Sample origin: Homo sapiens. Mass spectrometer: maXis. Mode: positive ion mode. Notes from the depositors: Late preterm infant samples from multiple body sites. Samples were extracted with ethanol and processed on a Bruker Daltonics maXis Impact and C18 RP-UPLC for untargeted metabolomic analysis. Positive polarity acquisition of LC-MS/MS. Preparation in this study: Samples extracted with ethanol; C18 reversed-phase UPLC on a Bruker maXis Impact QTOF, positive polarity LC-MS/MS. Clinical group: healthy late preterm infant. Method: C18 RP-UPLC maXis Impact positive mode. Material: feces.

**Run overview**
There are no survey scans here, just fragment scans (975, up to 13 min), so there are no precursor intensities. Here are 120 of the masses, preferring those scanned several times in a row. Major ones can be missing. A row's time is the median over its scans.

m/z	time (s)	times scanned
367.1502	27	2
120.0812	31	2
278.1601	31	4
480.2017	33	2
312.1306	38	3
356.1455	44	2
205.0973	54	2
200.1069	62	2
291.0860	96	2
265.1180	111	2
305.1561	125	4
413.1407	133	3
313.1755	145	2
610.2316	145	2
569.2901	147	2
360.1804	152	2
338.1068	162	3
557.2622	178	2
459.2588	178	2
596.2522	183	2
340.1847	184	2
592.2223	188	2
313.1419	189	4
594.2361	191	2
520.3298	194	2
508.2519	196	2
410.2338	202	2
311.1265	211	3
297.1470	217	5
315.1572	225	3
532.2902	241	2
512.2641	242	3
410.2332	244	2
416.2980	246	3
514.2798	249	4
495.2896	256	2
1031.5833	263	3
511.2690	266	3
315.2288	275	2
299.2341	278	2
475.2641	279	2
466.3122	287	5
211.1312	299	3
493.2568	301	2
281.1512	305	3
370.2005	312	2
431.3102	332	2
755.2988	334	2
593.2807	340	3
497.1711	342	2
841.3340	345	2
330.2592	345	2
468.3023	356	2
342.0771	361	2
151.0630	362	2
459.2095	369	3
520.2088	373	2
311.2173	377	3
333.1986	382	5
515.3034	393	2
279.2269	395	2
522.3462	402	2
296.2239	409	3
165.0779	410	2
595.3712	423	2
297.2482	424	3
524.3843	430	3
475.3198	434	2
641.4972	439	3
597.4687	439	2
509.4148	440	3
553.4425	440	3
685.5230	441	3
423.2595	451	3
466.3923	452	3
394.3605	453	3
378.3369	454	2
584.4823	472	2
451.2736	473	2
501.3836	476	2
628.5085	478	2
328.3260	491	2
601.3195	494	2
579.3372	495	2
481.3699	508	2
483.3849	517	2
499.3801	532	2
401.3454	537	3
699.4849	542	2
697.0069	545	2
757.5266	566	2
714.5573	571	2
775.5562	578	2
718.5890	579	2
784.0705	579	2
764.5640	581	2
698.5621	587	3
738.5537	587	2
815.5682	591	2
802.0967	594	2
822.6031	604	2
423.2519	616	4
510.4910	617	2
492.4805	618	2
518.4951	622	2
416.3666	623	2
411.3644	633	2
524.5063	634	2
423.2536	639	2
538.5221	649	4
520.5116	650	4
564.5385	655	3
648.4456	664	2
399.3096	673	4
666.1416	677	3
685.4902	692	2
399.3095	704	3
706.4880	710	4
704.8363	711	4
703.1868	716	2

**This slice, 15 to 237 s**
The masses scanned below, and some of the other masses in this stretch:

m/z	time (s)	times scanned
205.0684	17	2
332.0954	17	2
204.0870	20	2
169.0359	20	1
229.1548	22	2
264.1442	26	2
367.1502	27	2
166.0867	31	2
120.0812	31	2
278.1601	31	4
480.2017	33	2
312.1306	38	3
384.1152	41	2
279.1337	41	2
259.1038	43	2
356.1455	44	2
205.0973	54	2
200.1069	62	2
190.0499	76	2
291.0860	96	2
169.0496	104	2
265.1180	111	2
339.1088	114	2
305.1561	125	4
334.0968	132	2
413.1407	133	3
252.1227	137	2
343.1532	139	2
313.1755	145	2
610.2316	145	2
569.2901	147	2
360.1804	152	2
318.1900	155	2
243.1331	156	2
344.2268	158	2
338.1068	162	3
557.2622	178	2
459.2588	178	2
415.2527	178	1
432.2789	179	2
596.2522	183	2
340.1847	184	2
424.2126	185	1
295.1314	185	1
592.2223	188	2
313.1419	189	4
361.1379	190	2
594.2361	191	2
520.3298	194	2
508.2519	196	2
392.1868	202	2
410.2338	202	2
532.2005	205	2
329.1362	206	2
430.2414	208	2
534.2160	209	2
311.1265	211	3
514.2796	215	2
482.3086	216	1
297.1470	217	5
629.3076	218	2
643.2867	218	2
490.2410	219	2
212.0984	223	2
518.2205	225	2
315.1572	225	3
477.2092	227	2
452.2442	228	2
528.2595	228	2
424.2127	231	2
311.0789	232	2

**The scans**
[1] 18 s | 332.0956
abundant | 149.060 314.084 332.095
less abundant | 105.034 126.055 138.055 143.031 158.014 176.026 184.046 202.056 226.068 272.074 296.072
Ion C11H19NNaO9+, likely [M+Na]+ of C11H19NO9; structure open. Confidence 0.93.
Fragment ions:
- m/z 105.034 C7H5O+
- m/z 138.055 C7H8NO2+
- m/z 143.031 C4H8NaO4+
- m/z 149.060 C9H9O2+
- m/z 184.046 C4H10NO7+
- m/z 202.056 C4H12NO8+
- m/z 226.068 C8H13NNaO5+
- m/z 272.074 C9H15NNaO7+ (C2H4O2 lost)
- m/z 314.084 C11H17NNaO8+ (H2O lost)
- m/z 332.095 precursor
Possible structures for C11H19NO9 [M+Na]+ (probability):
- N-acetylneuraminate, CC(=O)NC1C(O)CC(O)(C(=O)O)OC1C(O)C(O)CO (0.28)
- Aceneuramic acid, CC(=O)NC(C(O)CC(=O)C(=O)O)C(O)C(O)C(O)CO (0.10)
- CC(=O)N(O)C1C(O)CC(O)(C(=O)O)OC1CC(O)CO (0.08)
- CC(=O)NC1CC(O)(C(=O)O)OC(C(O)C(O)CO)C1O (0.07)
- CC(=O)NC(O)(CC(=O)C(=O)O)CC(O)C(O)C(O)CO (0.06)
- other (0.41)

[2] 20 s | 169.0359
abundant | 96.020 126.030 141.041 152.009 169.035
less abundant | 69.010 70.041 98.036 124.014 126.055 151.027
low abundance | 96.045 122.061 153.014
Likely Uric acid, O=c1[nH]c(=O)c2[nH]c(O)nc2[nH]1 (C5H4N4O3, [M+H]+). Confidence 0.85. Class: Imidazopyrimidines.
Fragment ions:
- m/z 69.010 C2HN2O+
- m/z 96.020 C3H2N3O+ (C2H3NO2 lost)
- m/z 98.036 C3H4N3O+ (C2HNO2 lost)
- m/z 124.014 C4H2N3O2+ (CH3NO lost)
- m/z 126.030 C4H4N3O2+ (HNCO lost)
- m/z 141.041 C4H5N4O2+ (CO lost)
- m/z 151.027 C5H3N4O2+ (H2O lost)
- m/z 169.035 precursor
Possible structures for C5H4N4O3 [M+H]+ (probability):
- Uric acid, O=c1[nH]c(=O)c2[nH]c(O)nc2[nH]1 (0.85)
- 2,4-dihydro-1H-pyrazolo[4,3-d]pyrimidine-3,5,7-trione, O=c1[nH]c(=O)c2[nH][nH]c(=O)c2[nH]1 (0.04)
- other (0.11)

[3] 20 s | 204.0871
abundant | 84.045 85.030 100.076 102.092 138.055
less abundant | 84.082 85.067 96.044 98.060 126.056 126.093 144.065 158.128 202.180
Composition C8H14NO5+; not identified further. Confidence 1.00.
Fragment ions:
- m/z 84.045 C4H6NO+
- m/z 84.082 C5H10N+
- m/z 85.030 C4H5O2+
- m/z 85.067 C5H9O+
- m/z 96.044 C5H6NO+
- m/z 98.060 C5H8NO+
- m/z 100.076 C5H10NO+
- m/z 102.092 C5H12NO+
- m/z 126.056 C6H8NO2+ (C2H6O3 lost)
- m/z 126.093 C7H12NO+ (CH2O4 lost)
- m/z 138.055 C7H8NO2+
- m/z 144.065 C6H10NO3+ (C2H4O2 lost)
Possible structures (probability):
- N-acetylglucosamine, CC(=O)NC1C(O)OC(CO)C(O)C1O as [M+H-H2O]+ (0.21)
- CC(=O)NC1C2OCC(O2)C(O)C1O as [M+H]+ (0.05)
- CC1=NC2C(O1)OC(CO)C(O)C2O as [M+H]+ (0.04)
- other (0.70)

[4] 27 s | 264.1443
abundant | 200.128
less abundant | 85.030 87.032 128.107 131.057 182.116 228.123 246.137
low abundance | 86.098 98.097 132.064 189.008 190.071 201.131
Ion C11H22NO6+, likely [M+H]+ of C11H21NO6; structure open. Confidence 0.96. Class: Carboxylic acids and derivatives.
Fragment ions:
- m/z 85.030 C4H5O2+
- m/z 86.098 C5H12N+
- m/z 98.097 C6H12N+
- m/z 128.107 C7H14NO+
- m/z 132.064 C5H10NO3+
- m/z 182.116 C10H16NO2+
- m/z 190.071 C7H12NO5+ (C4H10O lost)
- m/z 200.128 C10H18NO3+ (CH2O2 + H2O lost)
- m/z 228.123 C11H18NO4+ (2 H2O lost)
Possible structures for C11H21NO6 [M+H]+ (probability):
- CC(C)CC(NCC(=O)C(O)C(O)CO)C(=O)O (0.19)
- CC(C)CC(NCC1(O)OCC(O)C1O)C(=O)O (in silico) (0.16)
- other (0.65)

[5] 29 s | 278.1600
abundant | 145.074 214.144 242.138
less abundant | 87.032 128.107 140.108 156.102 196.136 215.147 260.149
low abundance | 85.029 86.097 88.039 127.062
Ion C12H24NO6+, likely [M+H]+ of C12H23NO6; structure open. Confidence 0.97.
Fragment ions:
- m/z 85.029 C4H5O2+
- m/z 86.097 C5H12N+
- m/z 88.039 C3H6NO2+
- m/z 128.107 C7H14NO+
- m/z 140.108 C8H14NO+
- m/z 156.102 C8H14NO2+
- m/z 196.136 C11H18NO2+
- m/z 214.144 C11H20NO3+ (CH2O2 + H2O lost)
- m/z 242.138 C12H20NO4+ (2 H2O lost)
- m/z 260.149 C12H22NO5+ (H2O lost)

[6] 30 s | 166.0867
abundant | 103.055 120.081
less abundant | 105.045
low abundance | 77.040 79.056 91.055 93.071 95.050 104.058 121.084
Best structure, with high confidence: Phenylalanine, NC(Cc1ccccc1)C(=O)O (C9H11NO2, [M+H]+). Confidence 0.94. Class: Carboxylic acids and derivatives.
Fragment ions:
- m/z 77.040 C6H5+ phenyl
- m/z 79.056 C6H7+ from *c1ccccc1
- m/z 91.055 C7H7+ benzyl/tropylium
- m/z 93.071 C7H9+ from *Cc1ccccc1
- m/z 95.050 C6H7O+ (C3H5NO lost)
- m/z 103.055 C8H7+ (CH5NO2 lost)
- m/z 120.081 C8H10N+ phenylalanine immonium
Possible structures for C9H11NO2 [M+H]+ (probability):
- Phenylalanine, NC(Cc1ccccc1)C(=O)O (0.94)
- other (0.06)

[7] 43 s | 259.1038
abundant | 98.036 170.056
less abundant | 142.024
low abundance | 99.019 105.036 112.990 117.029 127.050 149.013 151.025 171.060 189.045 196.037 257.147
Ion formula probably C12H16N2NaO3+. Another ion of the same compound would help confirm this. Confidence 0.89.
Fragment ions:
- m/z 99.019 C3H3N2O2+
- m/z 117.029 C3H5N2O3+
- m/z 127.050 C5H7N2O2+
- m/z 170.056 C9H9NNaO+ (C3H7NO2 lost)

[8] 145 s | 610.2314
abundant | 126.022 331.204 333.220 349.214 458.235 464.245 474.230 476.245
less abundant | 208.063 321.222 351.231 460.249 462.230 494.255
Ion formula probably C26H44NO11S2+. Another ion of the same compound would help confirm this. Confidence 0.66.
Fragment ions:
- m/z 126.022 C2H8NO3S+
- m/z 331.204 C24H27O+
- m/z 333.220 C24H29O+
- m/z 349.214 C24H29O2+
- m/z 351.231 C24H31O2+

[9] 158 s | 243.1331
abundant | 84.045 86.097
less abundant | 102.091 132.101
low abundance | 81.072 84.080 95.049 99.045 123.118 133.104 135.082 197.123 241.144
Ion C11H19N2O4+, likely [M+H]+ of C11H18N2O4; structure open. Confidence 0.82. Class: Carboxylic acids and derivatives.
Fragment ions:
- m/z 81.072 C6H9+
- m/z 84.045 C4H6NO+
- m/z 84.080 C5H10N+
- m/z 86.097 C5H12N+
- m/z 95.049 C6H7O+
- m/z 99.045 C5H7O2+
- m/z 102.091 C5H12NO+
- m/z 123.118 C9H15+
- m/z 132.101 C6H14NO2+
- m/z 135.082 C9H11O+
Possible structures for C11H18N2O4 [M+H]+ (probability):
- Pyroglutamylleucine, CC(C)CC(NC(=O)C1CCC(=O)N1)C(=O)O (0.26)
- other (0.74)

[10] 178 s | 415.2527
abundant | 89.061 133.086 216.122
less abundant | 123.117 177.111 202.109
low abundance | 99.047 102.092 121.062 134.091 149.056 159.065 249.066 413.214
Likely Nonaethylene glycol, OCCOCCOCCOCCOCCOCCOCCOCCOCCO (C18H38O10, [M+H]+). Confidence 0.84. Class: Organooxygen compounds.
Fragment ions:
- m/z 89.061 C4H9O2+ from *CCOCCO
- m/z 123.117 C9H15+
- m/z 133.086 C6H13O3+ from *CCOCCOCCO
- m/z 159.065 C7H11O4+
- m/z 177.111 C8H17O4+ from *CCOCCOCCOCCO
Possible structures for C18H38O10 [M+H]+ (probability):
- Nonaethylene glycol, OCCOCCOCCOCCOCCOCCOCCOCCOCCO (0.84)
- other (0.16)

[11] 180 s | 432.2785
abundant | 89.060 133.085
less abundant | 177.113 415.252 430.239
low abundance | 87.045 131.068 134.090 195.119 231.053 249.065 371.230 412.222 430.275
Comes out with scan 10, and together they fit one molecule, C18H38O10, as [M+H]+ there and [M+NH4]+ here. Likely Nonaethylene glycol, OCCOCCOCCOCCOCCOCCOCCOCCOCCO (C18H38O10, [M+NH4]+). Confidence 0.84. Class: Organooxygen compounds.
Fragment ions:
- m/z 87.045 C4H7O2+
- m/z 89.060 C4H9O2+ from *CCOCCO
- m/z 133.085 C6H13O3+ from *CCOCCOCCO
- m/z 177.113 C8H17O4+ from *CCOCCOCCOCCO
- m/z 195.119 C15H15+
- m/z 371.230 C16H35O9+ from *OCCOCCOCCOCCOCCOCCOCCOCCO
- m/z 415.252 C18H39O10+ (NH3 lost)
Possible structures for C18H38O10 [M+NH4]+ (probability):
- Nonaethylene glycol, OCCOCCOCCOCCOCCOCCOCCOCCOCCO (0.84)
- other (0.16)

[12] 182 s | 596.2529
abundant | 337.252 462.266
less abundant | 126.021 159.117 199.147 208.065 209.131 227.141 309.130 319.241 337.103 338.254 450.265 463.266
[M+H]+ of C26H45NO10S2; a weak lead is 3-Sulfocholyltaurine, CC(CCC(=O)NCCS(=O)(=O)O)C1CCC2C3C(O)CC4CC(OS(=O)(=O)O)CCC4(C)C3CC(O)C12C or something close to it. Confidence 0.52. Class: Steroids and steroid derivatives.
Fragment ions:
- m/z 126.021 C2H8NO3S+
- m/z 159.117 C12H15+
- m/z 199.147 C15H19+
- m/z 208.065 C7H14NO4S+
- m/z 209.131 C16H17+
- m/z 227.141 C16H19O+
- m/z 319.241 C24H31+
- m/z 337.252 C24H33O+
Possible structures for C26H45NO10S2 [M+H]+ (probability):
- 3-Sulfocholyltaurine, CC(CCC(=O)NCCS(=O)(=O)O)C1CCC2C3C(O)CC4CC(OS(=O)(=O)O)CCC4(C)C3CC(O)C12C (0.34)
- CC(CCC(=O)NCCS(=O)(=O)O)C1CCC2C3C(OS(=O)(=O)O)CC4CC(O)CCC4(C)C3CC(O)C12C (0.13)
- CC(CCC(=O)NCCS(=O)(=O)O)C1CCC2C3C(OS(=O)(=O)O)C(O)C4CC(O)CCC4(C)C3CCC12C (0.06)
- other (0.47)

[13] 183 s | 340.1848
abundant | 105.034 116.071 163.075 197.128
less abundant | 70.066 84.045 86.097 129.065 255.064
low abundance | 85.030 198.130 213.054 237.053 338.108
Ion C16H26N3O5+, likely [M+H]+ of C16H25N3O5; structure open. Confidence 0.74.
Fragment ions:
- m/z 70.066 C4H8N+
- m/z 84.045 C4H6NO+
- m/z 85.030 C4H5O2+
- m/z 86.097 C5H12N+
- m/z 105.034 C7H5O+
- m/z 116.071 C5H10NO2+
- m/z 129.065 C5H9N2O2+
- m/z 163.075 C10H11O2+
- m/z 197.128 C10H17N2O2+
Possible structures for C16H25N3O5 [M+H]+ (probability):
- CCC(C)C(NC(=O)C1CCC(=O)N1)C(=O)N1CCCC1C(=O)O (0.33)
- CC(C)CC(NC(=O)C1CCC(=O)N1)C(=O)N1CCCC1C(=O)O (0.09)
- other (0.58)

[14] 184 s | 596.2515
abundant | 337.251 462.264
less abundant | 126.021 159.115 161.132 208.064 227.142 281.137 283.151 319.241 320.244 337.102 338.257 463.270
[M+H]+ of C26H45NO10S2; a weak lead is 3-Sulfocholyltaurine, CC(CCC(=O)NCCS(=O)(=O)O)C1CCC2C3C(O)CC4CC(OS(=O)(=O)O)CCC4(C)C3CC(O)C12C or something close to it. Confidence 0.52. Class: Steroids and steroid derivatives.
Fragment ions:
- m/z 126.021 C2H8NO3S+
- m/z 159.115 C12H15+
- m/z 161.132 C12H17+
- m/z 208.064 C7H14NO4S+
- m/z 227.142 C16H19O+
- m/z 319.241 C24H31+
- m/z 337.251 C24H33O+
Possible structures for C26H45NO10S2 [M+H]+ (probability):
- 3-Sulfocholyltaurine, CC(CCC(=O)NCCS(=O)(=O)O)C1CCC2C3C(O)CC4CC(OS(=O)(=O)O)CCC4(C)C3CC(O)C12C (0.34)
- CC(CCC(=O)NCCS(=O)(=O)O)C1CCC2C3C(OS(=O)(=O)O)CC4CC(O)CCC4(C)C3CC(O)C12C (0.13)
- CC(CCC(=O)NCCS(=O)(=O)O)C1CCC2C3C(OS(=O)(=O)O)C(O)C4CC(O)CCC4(C)C3CCC12C (0.06)
- other (0.47)

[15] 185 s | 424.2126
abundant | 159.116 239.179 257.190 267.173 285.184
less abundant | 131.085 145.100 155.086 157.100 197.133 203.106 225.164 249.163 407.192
Ion formula probably C22H34NO5S+. Confidence 0.79.
Fragment ions:
- m/z 131.085 C10H11+
- m/z 145.100 C11H13+
- m/z 155.086 C12H11+
- m/z 157.100 C12H13+
- m/z 159.116 C12H15+
- m/z 197.133 C15H17+
- m/z 203.106 C13H15O2+
- m/z 225.164 C17H21+
- m/z 239.179 C18H23+
- m/z 249.163 C19H21+
- m/z 257.190 C18H25O+
- m/z 267.173 C19H23O+
- m/z 285.184 C19H25O2+
- m/z 407.192 C22H31O5S+ (NH3 lost)

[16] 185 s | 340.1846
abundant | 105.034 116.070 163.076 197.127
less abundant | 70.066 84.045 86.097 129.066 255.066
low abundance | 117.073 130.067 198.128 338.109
Ion C16H26N3O5+, likely [M+H]+ of C16H25N3O5; structure open. Confidence 0.76.
Fragment ions:
- m/z 70.066 C4H8N+
- m/z 84.045 C4H6NO+
- m/z 86.097 C5H12N+
- m/z 105.034 C7H5O+
- m/z 116.070 C5H10NO2+
- m/z 129.066 C5H9N2O2+
- m/z 163.076 C10H11O2+
- m/z 197.127 C10H17N2O2+
- m/z 198.128 C14H16N+
Possible structures for C16H25N3O5 [M+H]+ (probability):
- CCC(C)C(NC(=O)C1CCC(=O)N1)C(=O)N1CCCC1C(=O)O (0.33)
- CC(C)CC(NC(=O)C1CCC(=O)N1)C(=O)N1CCCC1C(=O)O (0.09)
- other (0.58)

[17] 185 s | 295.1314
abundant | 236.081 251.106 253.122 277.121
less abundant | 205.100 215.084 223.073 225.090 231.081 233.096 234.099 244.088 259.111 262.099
Ion formula probably C19H19O3+. Confidence 0.56.
Fragment ions:
- m/z 205.100 C16H13+ (C3H6O3 lost)
- m/z 215.084 C17H11+
- m/z 225.090 C15H13O2+ (C4H6O lost)
- m/z 231.081 C17H11O+
- m/z 233.096 C17H13O+ (C2H6O2 lost)
- m/z 251.106 C17H15O2+ (C2H4O lost)
- m/z 253.122 C17H17O2+ (C2H2O lost)
- m/z 259.111 C19H15O+ (2 H2O lost)
- m/z 277.121 C19H17O2+ (H2O lost)

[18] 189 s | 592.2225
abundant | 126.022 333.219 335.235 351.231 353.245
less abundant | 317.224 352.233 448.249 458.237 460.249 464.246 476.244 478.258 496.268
Ion formula probably C26H42NO10S2+. Confidence 0.88. Class: Steroids and steroid derivatives.
Fragment ions:
- m/z 126.022 C2H8NO3S+
- m/z 317.224 C24H29+
- m/z 333.219 C24H29O+
- m/z 335.235 C24H31O+
- m/z 351.231 C24H31O2+
- m/z 353.245 C24H33O2+
- m/z 448.249 C25H38NO4S+

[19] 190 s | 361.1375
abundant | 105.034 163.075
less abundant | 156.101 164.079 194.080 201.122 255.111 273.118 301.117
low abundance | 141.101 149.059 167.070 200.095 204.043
Ion C18H21N2O6+, likely [M+H]+ of C18H20N2O6; structure open. A better scan would help confirm this. Confidence 0.85.
Fragment ions:
- m/z 105.034 C7H5O+
- m/z 141.101 C7H13N2O+
- m/z 149.059 C9H9O2+
- m/z 156.101 C8H14NO2+
- m/z 163.075 C10H11O2+
- m/z 167.070 C9H11O3+
- m/z 194.080 C10H12NO3+
- m/z 301.117 C16H17N2O4+ (C2H4O2 lost)
Possible structures for C18H20N2O6 [M+H]+ (probability):
- CC1=C(CCC(=O)O)C(=Cc2[nH]c(C=O)c(C)c2CCC(=O)O)NC1=O (in silico) (0.07)
- Cc1c(-c2[nH]c(C=O)c(CCC(=O)O)c2C)[nH]c(C=O)c1CCC(=O)O (in silico) (0.03)
- Cc1c(C=O)[nH]c(-c2[nH]c(C=O)c(C)c2CCC(=O)O)c1CCC(=O)O (in silico) (0.03)
- other (0.87)

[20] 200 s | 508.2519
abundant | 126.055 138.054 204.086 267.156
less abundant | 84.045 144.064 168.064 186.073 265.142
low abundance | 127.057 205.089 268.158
Ion formula probably C26H38NO9+. Confidence 0.59.
Fragment ions:
- m/z 84.045 C4H6NO+
- m/z 126.055 C6H8NO2+
- m/z 138.054 C7H8NO2+
- m/z 144.064 C6H10NO3+
- m/z 168.064 C8H10NO3+
- m/z 204.086 C8H14NO5+
- m/z 265.142 C15H21O4+
Possible structures for C26H37NO9 [M+H]+ (probability):
- CC(=O)NC1C(OC2C(O)C(O)C3(C)CCC4c5ccc(O)cc5CCC4C23)OC(CO)C(O)C1O (0.27)
- CC(=O)NC1C(OC2C(O)C(O)C3C4CCc5cc(O)ccc5C4CCC23C)OC(CO)C(O)C1O (in silico) (0.04)
- CC(=O)NC1C(OC2C(O)C3C4CCc5cc(O)ccc5C4CCC3(C)C2O)OC(CO)C(O)C1O (in silico) (0.03)
- other (0.66)

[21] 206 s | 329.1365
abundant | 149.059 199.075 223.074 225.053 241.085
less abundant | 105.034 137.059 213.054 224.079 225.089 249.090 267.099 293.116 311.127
Ion C19H21O5+, likely [M+H]+ of C19H20O5; structure open. A better scan would help confirm this. Confidence 0.75.
Fragment ions:
- m/z 105.034 C7H5O+
- m/z 137.059 C8H9O2+
- m/z 149.059 C9H9O2+
- m/z 199.075 C13H11O2+
- m/z 213.054 C13H9O3+
- m/z 223.074 C15H11O2+
- m/z 225.053 C14H9O3+
- m/z 225.089 C15H13O2+
- m/z 241.085 C15H13O3+ (C4H8O2 lost)
- m/z 249.090 C17H13O2+
- m/z 267.099 C17H15O3+ (C2H6O2 lost)
- m/z 293.116 C19H17O3+ (2 H2O lost)
- m/z 311.127 C19H19O4+ (H2O lost)
Possible structures for C19H20O5 [M+H]+ (probability):
- O=C1CCc2ccc(O)c(c2)-c2cc(ccc2O)CC(O)C(O)C1 (0.08)
- Casuarinondiol, O=C1CCC(O)Cc2ccc(O)c(c2)-c2cc(ccc2O)CC1O (0.06)
- O=C1CCc2ccc(O)c(c2)-c2cc(ccc2O)CC(O)CC1O (0.04)
- other (0.82)

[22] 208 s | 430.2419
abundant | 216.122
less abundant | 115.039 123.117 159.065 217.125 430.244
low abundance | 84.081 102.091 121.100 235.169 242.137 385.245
Likely COC(=O)CCC(=O)OCCN1C(C)(C)CC(OC(=O)CCC(=O)OC)CC1(C)C (C21H35NO8, [M+H]+). Confidence 0.77. Class: Carboxylic acids and derivatives.
Fragment ions:
- m/z 84.081 C5H10N+ tetrahydropyridinium (piperidine type)
- m/z 102.091 C5H12NO+
- m/z 115.039 C5H7O3+ from *C(=O)CCC(=O)OC
- m/z 121.100 C9H13+
- m/z 123.117 C9H15+
- m/z 159.065 C7H11O4+ from *CCOC(=O)CCC(=O)OC
- m/z 216.122 C10H18NO4+
- m/z 235.169 C15H23O2+
- m/z 242.137 C12H20NO4+
- m/z 430.244 precursor
Possible structures for C21H35NO8 [M+H]+ (probability):
- COC(=O)CCC(=O)OCCN1C(C)(C)CC(OC(=O)CCC(=O)OC)CC1(C)C (0.77)
- other (0.23)

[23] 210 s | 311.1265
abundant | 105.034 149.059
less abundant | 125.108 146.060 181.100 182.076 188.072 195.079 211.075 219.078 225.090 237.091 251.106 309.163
Ion formula probably C19H19O4+. A better scan would help confirm this. Confidence 0.84.
Fragment ions:
- m/z 105.034 C7H5O+
- m/z 149.059 C9H9O2+
- m/z 181.100 C14H13+
- m/z 195.079 C14H11O+
- m/z 211.075 C14H11O2+
- m/z 219.078 C16H11O+ (C3H8O3 lost)
- m/z 225.090 C15H13O2+ (C4H6O2 lost)
- m/z 237.091 C16H13O2+ (C3H6O2 lost)
- m/z 251.106 C17H15O2+ (C2H4O2 lost)

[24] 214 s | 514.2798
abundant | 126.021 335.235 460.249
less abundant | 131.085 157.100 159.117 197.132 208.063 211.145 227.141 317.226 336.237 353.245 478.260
[M+H]+ of C26H43NO7S; best candidate, uncertain: 7-oxo-taurodeoxycholate, CC(CCC(=O)NCCS(=O)(=O)O)C1CCC2C3C(=O)CC4CC(O)CCC4(C)C3CC(O)C12C. Confidence 0.51. Class: Steroids and steroid derivatives.
Fragment ions:
- m/z 126.021 C2H8NO3S+
- m/z 131.085 C10H11+
- m/z 157.100 C12H13+
- m/z 159.117 C12H15+
- m/z 197.132 C15H17+
- m/z 208.063 C7H14NO4S+
- m/z 227.141 C16H19O+
- m/z 317.226 C24H29+
- m/z 335.235 C24H31O+
- m/z 353.245 C24H33O2+
- m/z 460.249 C26H38NO4S+ (3 H2O lost)
- m/z 478.260 C26H40NO5S+ (2 H2O lost)
Possible structures for C26H43NO7S [M+H]+ (probability):
- 7-oxo-taurodeoxycholate, CC(CCC(=O)NCCS(=O)(=O)O)C1CCC2C3C(=O)CC4CC(O)CCC4(C)C3CC(O)C12C (0.51)
- other (0.49)

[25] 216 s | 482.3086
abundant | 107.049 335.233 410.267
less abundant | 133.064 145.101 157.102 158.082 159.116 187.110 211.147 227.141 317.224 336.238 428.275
Ion C26H44NO7+, likely [M+H]+ of C26H43NO7; structure open. Confidence 0.84. Class: Steroids and steroid derivatives. A better scan would help confirm this.
Fragment ions:
- m/z 107.049 C7H7O+
- m/z 133.064 C9H9O+
- m/z 145.101 C11H13+
- m/z 157.102 C12H13+
- m/z 158.082 C7H12NO3+
- m/z 159.116 C12H15+
- m/z 187.110 C13H15O+
- m/z 211.147 C16H19+
- m/z 227.141 C16H19O+
- m/z 317.224 C24H29+
- m/z 410.267 C26H36NO3+
Possible structures for C26H43NO7 [M+H]+ (probability):
- CC(CCC(=O)NCC(=O)O)C1CCC2C3C(O)CC4C(O)C(O)CCC4(C)C3CC(O)C12C (0.05)
- CC(CCC(=O)NCC(=O)O)C1CCC2C3C(O)C(O)C4CC(O)CCC4(C)C3CC(O)C12C (in silico) (0.04)
- CC(CCC(=O)NCC(=O)O)C1CCC2C3C(O)CC4CC(O)CC(O)C4(C)C3CC(O)C12C (in silico) (0.03)
- other (0.88)

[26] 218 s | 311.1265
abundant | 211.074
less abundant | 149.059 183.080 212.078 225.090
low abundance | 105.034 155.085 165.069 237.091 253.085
Ion C19H19O4+, likely [M+H]+ of C19H18O4; structure open. Confidence 0.72.
Fragment ions:
- m/z 105.034 C7H5O+
- m/z 149.059 C9H9O2+
- m/z 155.085 C12H11+
- m/z 165.069 C13H9+
- m/z 183.080 C13H11O+
- m/z 211.074 C14H11O2+
- m/z 225.090 C15H13O2+ (C4H6O2 lost)
- m/z 237.091 C16H13O2+ (C3H6O2 lost)
- m/z 253.085 C16H13O3+ (C3H6O lost)
Possible structures for C19H18O4 [M+H]+ (probability):
- O=C1CCc2ccc(O)c(c2)-c2cc(ccc2O)CCC(=O)C1 (in silico) (0.07)
- O=C1C=CC(O)Cc2ccc(O)c(c2)-c2cc(ccc2O)CC1 (0.06)
- other (0.87)

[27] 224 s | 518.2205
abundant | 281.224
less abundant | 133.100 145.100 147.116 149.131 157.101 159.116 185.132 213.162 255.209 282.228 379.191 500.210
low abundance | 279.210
Ion formula probably C24H40NO7S2+. Confidence 0.50.
Fragment ions:
- m/z 133.100 C10H13+
- m/z 145.100 C11H13+
- m/z 147.116 C11H15+
- m/z 149.131 C11H17+
- m/z 157.101 C12H13+
- m/z 159.116 C12H15+
- m/z 185.132 C14H17+
- m/z 213.162 C16H21+
- m/z 255.209 C19H27+
- m/z 279.210 C21H27+
- m/z 281.224 C21H29+
- m/z 379.191 C21H31O4S+
- m/z 500.210 C24H38NO6S2+ (H2O lost)

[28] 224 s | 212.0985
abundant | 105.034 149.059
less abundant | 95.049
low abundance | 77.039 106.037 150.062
[M+H]+ of C11H14O4; best candidate, uncertain: 2-(2-Hydroxyethoxy)ethyl benzoate, O=C(OCCOCCO)c1ccccc1. The selected precursor is its M+1 isotope peak. Confidence 0.60.

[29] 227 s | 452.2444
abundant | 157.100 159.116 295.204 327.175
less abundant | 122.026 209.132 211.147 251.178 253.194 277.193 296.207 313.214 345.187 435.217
Ion C24H38NO5S+, likely [M+H]+ of C24H37NO5S; structure open. Confidence 0.73. Class: Steroids and steroid derivatives.
Fragment ions:
- m/z 122.026 C3H8NO2S+
- m/z 157.100 C12H13+
- m/z 159.116 C12H15+
- m/z 209.132 C16H17+
- m/z 211.147 C16H19+
- m/z 251.178 C19H23+
- m/z 253.194 C19H25+
- m/z 277.193 C21H25+
- m/z 295.204 C21H27O+
- m/z 313.214 C21H29O2+
- m/z 327.175 C21H27OS+
- m/z 345.187 C21H29O2S+
- m/z 435.217 C24H35O5S+ (NH3 lost)

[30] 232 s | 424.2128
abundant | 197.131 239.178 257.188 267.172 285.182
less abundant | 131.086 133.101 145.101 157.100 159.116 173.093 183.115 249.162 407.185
Ion formula probably C22H34NO5S+. Confidence 0.79.
Fragment ions:
- m/z 131.086 C10H11+
- m/z 133.101 C10H13+
- m/z 145.101 C11H13+
- m/z 157.100 C12H13+
- m/z 159.116 C12H15+
- m/z 183.115 C14H15+
- m/z 197.131 C15H17+
- m/z 239.178 C18H23+
- m/z 249.162 C19H21+
- m/z 257.188 C18H25O+
- m/z 267.172 C19H23O+
- m/z 285.182 C19H25O2+
- m/z 407.185 C22H31O5S+ (NH3 lost)

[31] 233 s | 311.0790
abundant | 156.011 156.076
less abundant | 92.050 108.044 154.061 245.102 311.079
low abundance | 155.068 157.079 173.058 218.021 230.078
Likely Sulfadimethoxine, COc1cc(NS(=O)(=O)c2ccc(N)cc2)nc(OC)n1 (C12H14N4O4S, [M+H]+). Confidence 0.79. Class: Benzene and substituted derivatives.
Fragment ions:
- m/z 92.050 C6H6N+ from *c1ccc(N)cc1
- m/z 108.044 C6H6NO+
- m/z 154.061 C6H8N3O2+ from *Nc1cc(OC)nc(OC)n1
- m/z 156.011 C6H6NO2S+ from *S(=O)(=O)c1ccc(N)cc1
- m/z 156.076 C6H10N3O2+ from *Nc1cc(OC)nc(OC)n1
- m/z 173.058 C6H9N2O4+
- m/z 245.102 C12H13N4O2+ (H2O2S lost)
- m/z 311.079 precursor
Possible structures for C12H14N4O4S [M+H]+ (probability):
- Sulfadimethoxine, COc1cc(NS(=O)(=O)c2ccc(N)cc2)nc(OC)n1 (0.79)
- sulphamoprine, COc1cc(OC)nc(NS(=O)(=O)c2ccc(N)cc2)n1 (0.09)
- Sulfadoxine, COc1ncnc(NS(=O)(=O)c2ccc(N)cc2)c1OC (0.05)
- other (0.07)

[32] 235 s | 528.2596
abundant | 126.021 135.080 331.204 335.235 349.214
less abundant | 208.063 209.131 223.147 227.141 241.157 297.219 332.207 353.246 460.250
Ion C26H42NO8S+, likely [M+H]+ of C26H41NO8S; structure open. Confidence 0.78. Class: Steroids and steroid derivatives.
Fragment ions:
- m/z 126.021 C2H8NO3S+
- m/z 135.080 C9H11O+
- m/z 209.131 C16H17+
- m/z 223.147 C17H19+
- m/z 227.141 C16H19O+
- m/z 241.157 C17H21O+
- m/z 297.219 C21H29O+
- m/z 331.204 C24H27O+
- m/z 335.235 C24H31O+
- m/z 349.214 C24H29O2+
- m/z 353.246 C24H33O2+

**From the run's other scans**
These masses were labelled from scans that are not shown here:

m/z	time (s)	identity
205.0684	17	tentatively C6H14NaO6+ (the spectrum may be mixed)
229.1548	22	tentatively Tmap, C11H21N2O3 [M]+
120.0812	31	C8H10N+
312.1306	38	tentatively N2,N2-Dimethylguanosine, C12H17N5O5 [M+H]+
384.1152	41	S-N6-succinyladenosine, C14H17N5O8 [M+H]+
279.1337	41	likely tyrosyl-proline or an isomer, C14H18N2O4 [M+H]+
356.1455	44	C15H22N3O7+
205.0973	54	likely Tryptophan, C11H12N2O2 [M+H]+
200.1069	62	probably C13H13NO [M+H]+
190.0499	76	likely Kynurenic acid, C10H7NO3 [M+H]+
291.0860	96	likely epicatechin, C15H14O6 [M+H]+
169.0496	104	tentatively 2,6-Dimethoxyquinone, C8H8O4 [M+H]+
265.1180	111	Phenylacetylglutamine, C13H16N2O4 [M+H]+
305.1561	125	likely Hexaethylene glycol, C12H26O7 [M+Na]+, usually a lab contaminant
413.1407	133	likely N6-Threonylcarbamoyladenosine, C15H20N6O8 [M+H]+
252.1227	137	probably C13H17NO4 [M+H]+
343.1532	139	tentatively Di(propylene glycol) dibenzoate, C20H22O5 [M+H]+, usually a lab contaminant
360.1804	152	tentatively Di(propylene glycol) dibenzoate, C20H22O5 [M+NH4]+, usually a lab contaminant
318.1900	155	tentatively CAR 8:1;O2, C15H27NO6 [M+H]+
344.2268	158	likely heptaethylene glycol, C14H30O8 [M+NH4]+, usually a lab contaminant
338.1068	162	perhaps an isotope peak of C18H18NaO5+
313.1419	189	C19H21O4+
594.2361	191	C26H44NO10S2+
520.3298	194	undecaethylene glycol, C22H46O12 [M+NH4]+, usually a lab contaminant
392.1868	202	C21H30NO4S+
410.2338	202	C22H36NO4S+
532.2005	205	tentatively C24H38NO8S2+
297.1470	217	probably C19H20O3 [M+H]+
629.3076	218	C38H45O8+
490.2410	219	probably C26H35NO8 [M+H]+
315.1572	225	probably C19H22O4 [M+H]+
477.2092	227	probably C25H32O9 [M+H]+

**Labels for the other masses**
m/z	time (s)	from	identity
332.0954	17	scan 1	probably C11H19NO9 [M+Na]+
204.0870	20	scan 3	C8H14NO5+
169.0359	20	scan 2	likely Uric acid, C5H4N4O3 [M+H]+
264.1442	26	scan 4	probably C11H21NO6 [M+H]+
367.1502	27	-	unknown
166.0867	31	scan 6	Phenylalanine, C9H11NO2 [M+H]+
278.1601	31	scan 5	probably C12H23NO6 [M+H]+
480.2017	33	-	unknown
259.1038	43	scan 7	tentatively C12H16N2NaO3+
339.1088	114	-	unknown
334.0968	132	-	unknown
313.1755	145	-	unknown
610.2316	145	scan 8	tentatively C26H44NO11S2+
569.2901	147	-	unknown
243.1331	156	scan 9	probably C11H18N2O4 [M+H]+
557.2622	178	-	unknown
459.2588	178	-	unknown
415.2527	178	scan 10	likely Nonaethylene glycol, C18H38O10 [M+H]+, usually a lab contaminant
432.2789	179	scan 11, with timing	probably [M+NH4]+ of the molecule that gives 415.2527 (likely Nonaethylene glycol), usually a lab contaminant
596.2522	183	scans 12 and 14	tentatively 3-Sulfocholyltaurine or an isomer, C26H45NO10S2 [M+H]+
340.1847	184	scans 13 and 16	probably C16H25N3O5 [M+H]+
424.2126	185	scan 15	tentatively C22H34NO5S+
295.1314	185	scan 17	tentatively C19H19O3+
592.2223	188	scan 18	tentatively C26H42NO10S2+
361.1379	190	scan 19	probably C18H20N2O6 [M+H]+
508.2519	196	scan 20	tentatively C26H38NO9+
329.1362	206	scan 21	probably C19H20O5 [M+H]+
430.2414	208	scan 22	likely COC(=O)CCC(=O)OCCN1C(C)(C)CC(OC(=O)CCC(=O)OC)CC1(C)C, C21H35NO8 [M+H]+, usually a lab contaminant
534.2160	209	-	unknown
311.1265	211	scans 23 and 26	probably C19H18O4 [M+H]+
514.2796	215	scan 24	tentatively 7-oxo-taurodeoxycholate, C26H43NO7S [M+H]+
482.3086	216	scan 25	probably C26H43NO7 [M+H]+
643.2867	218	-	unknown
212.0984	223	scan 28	perhaps an isotope peak of C11H15O4+
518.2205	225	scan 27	tentatively C24H40NO7S2+
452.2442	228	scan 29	probably C24H37NO5S [M+H]+
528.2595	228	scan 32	probably C26H41NO8S [M+H]+
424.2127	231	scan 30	tentatively C22H34NO5S+
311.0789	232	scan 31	likely Sulfadimethoxine, C12H14N4O4S [M+H]+, often an added standard

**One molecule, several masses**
- At 178 s, 2 masses probably come from one molecule, likely Nonaethylene glycol (C18H38O10), usually a lab contaminant: 415.2527 [M+H]+ and 432.2789 [M+NH4]+.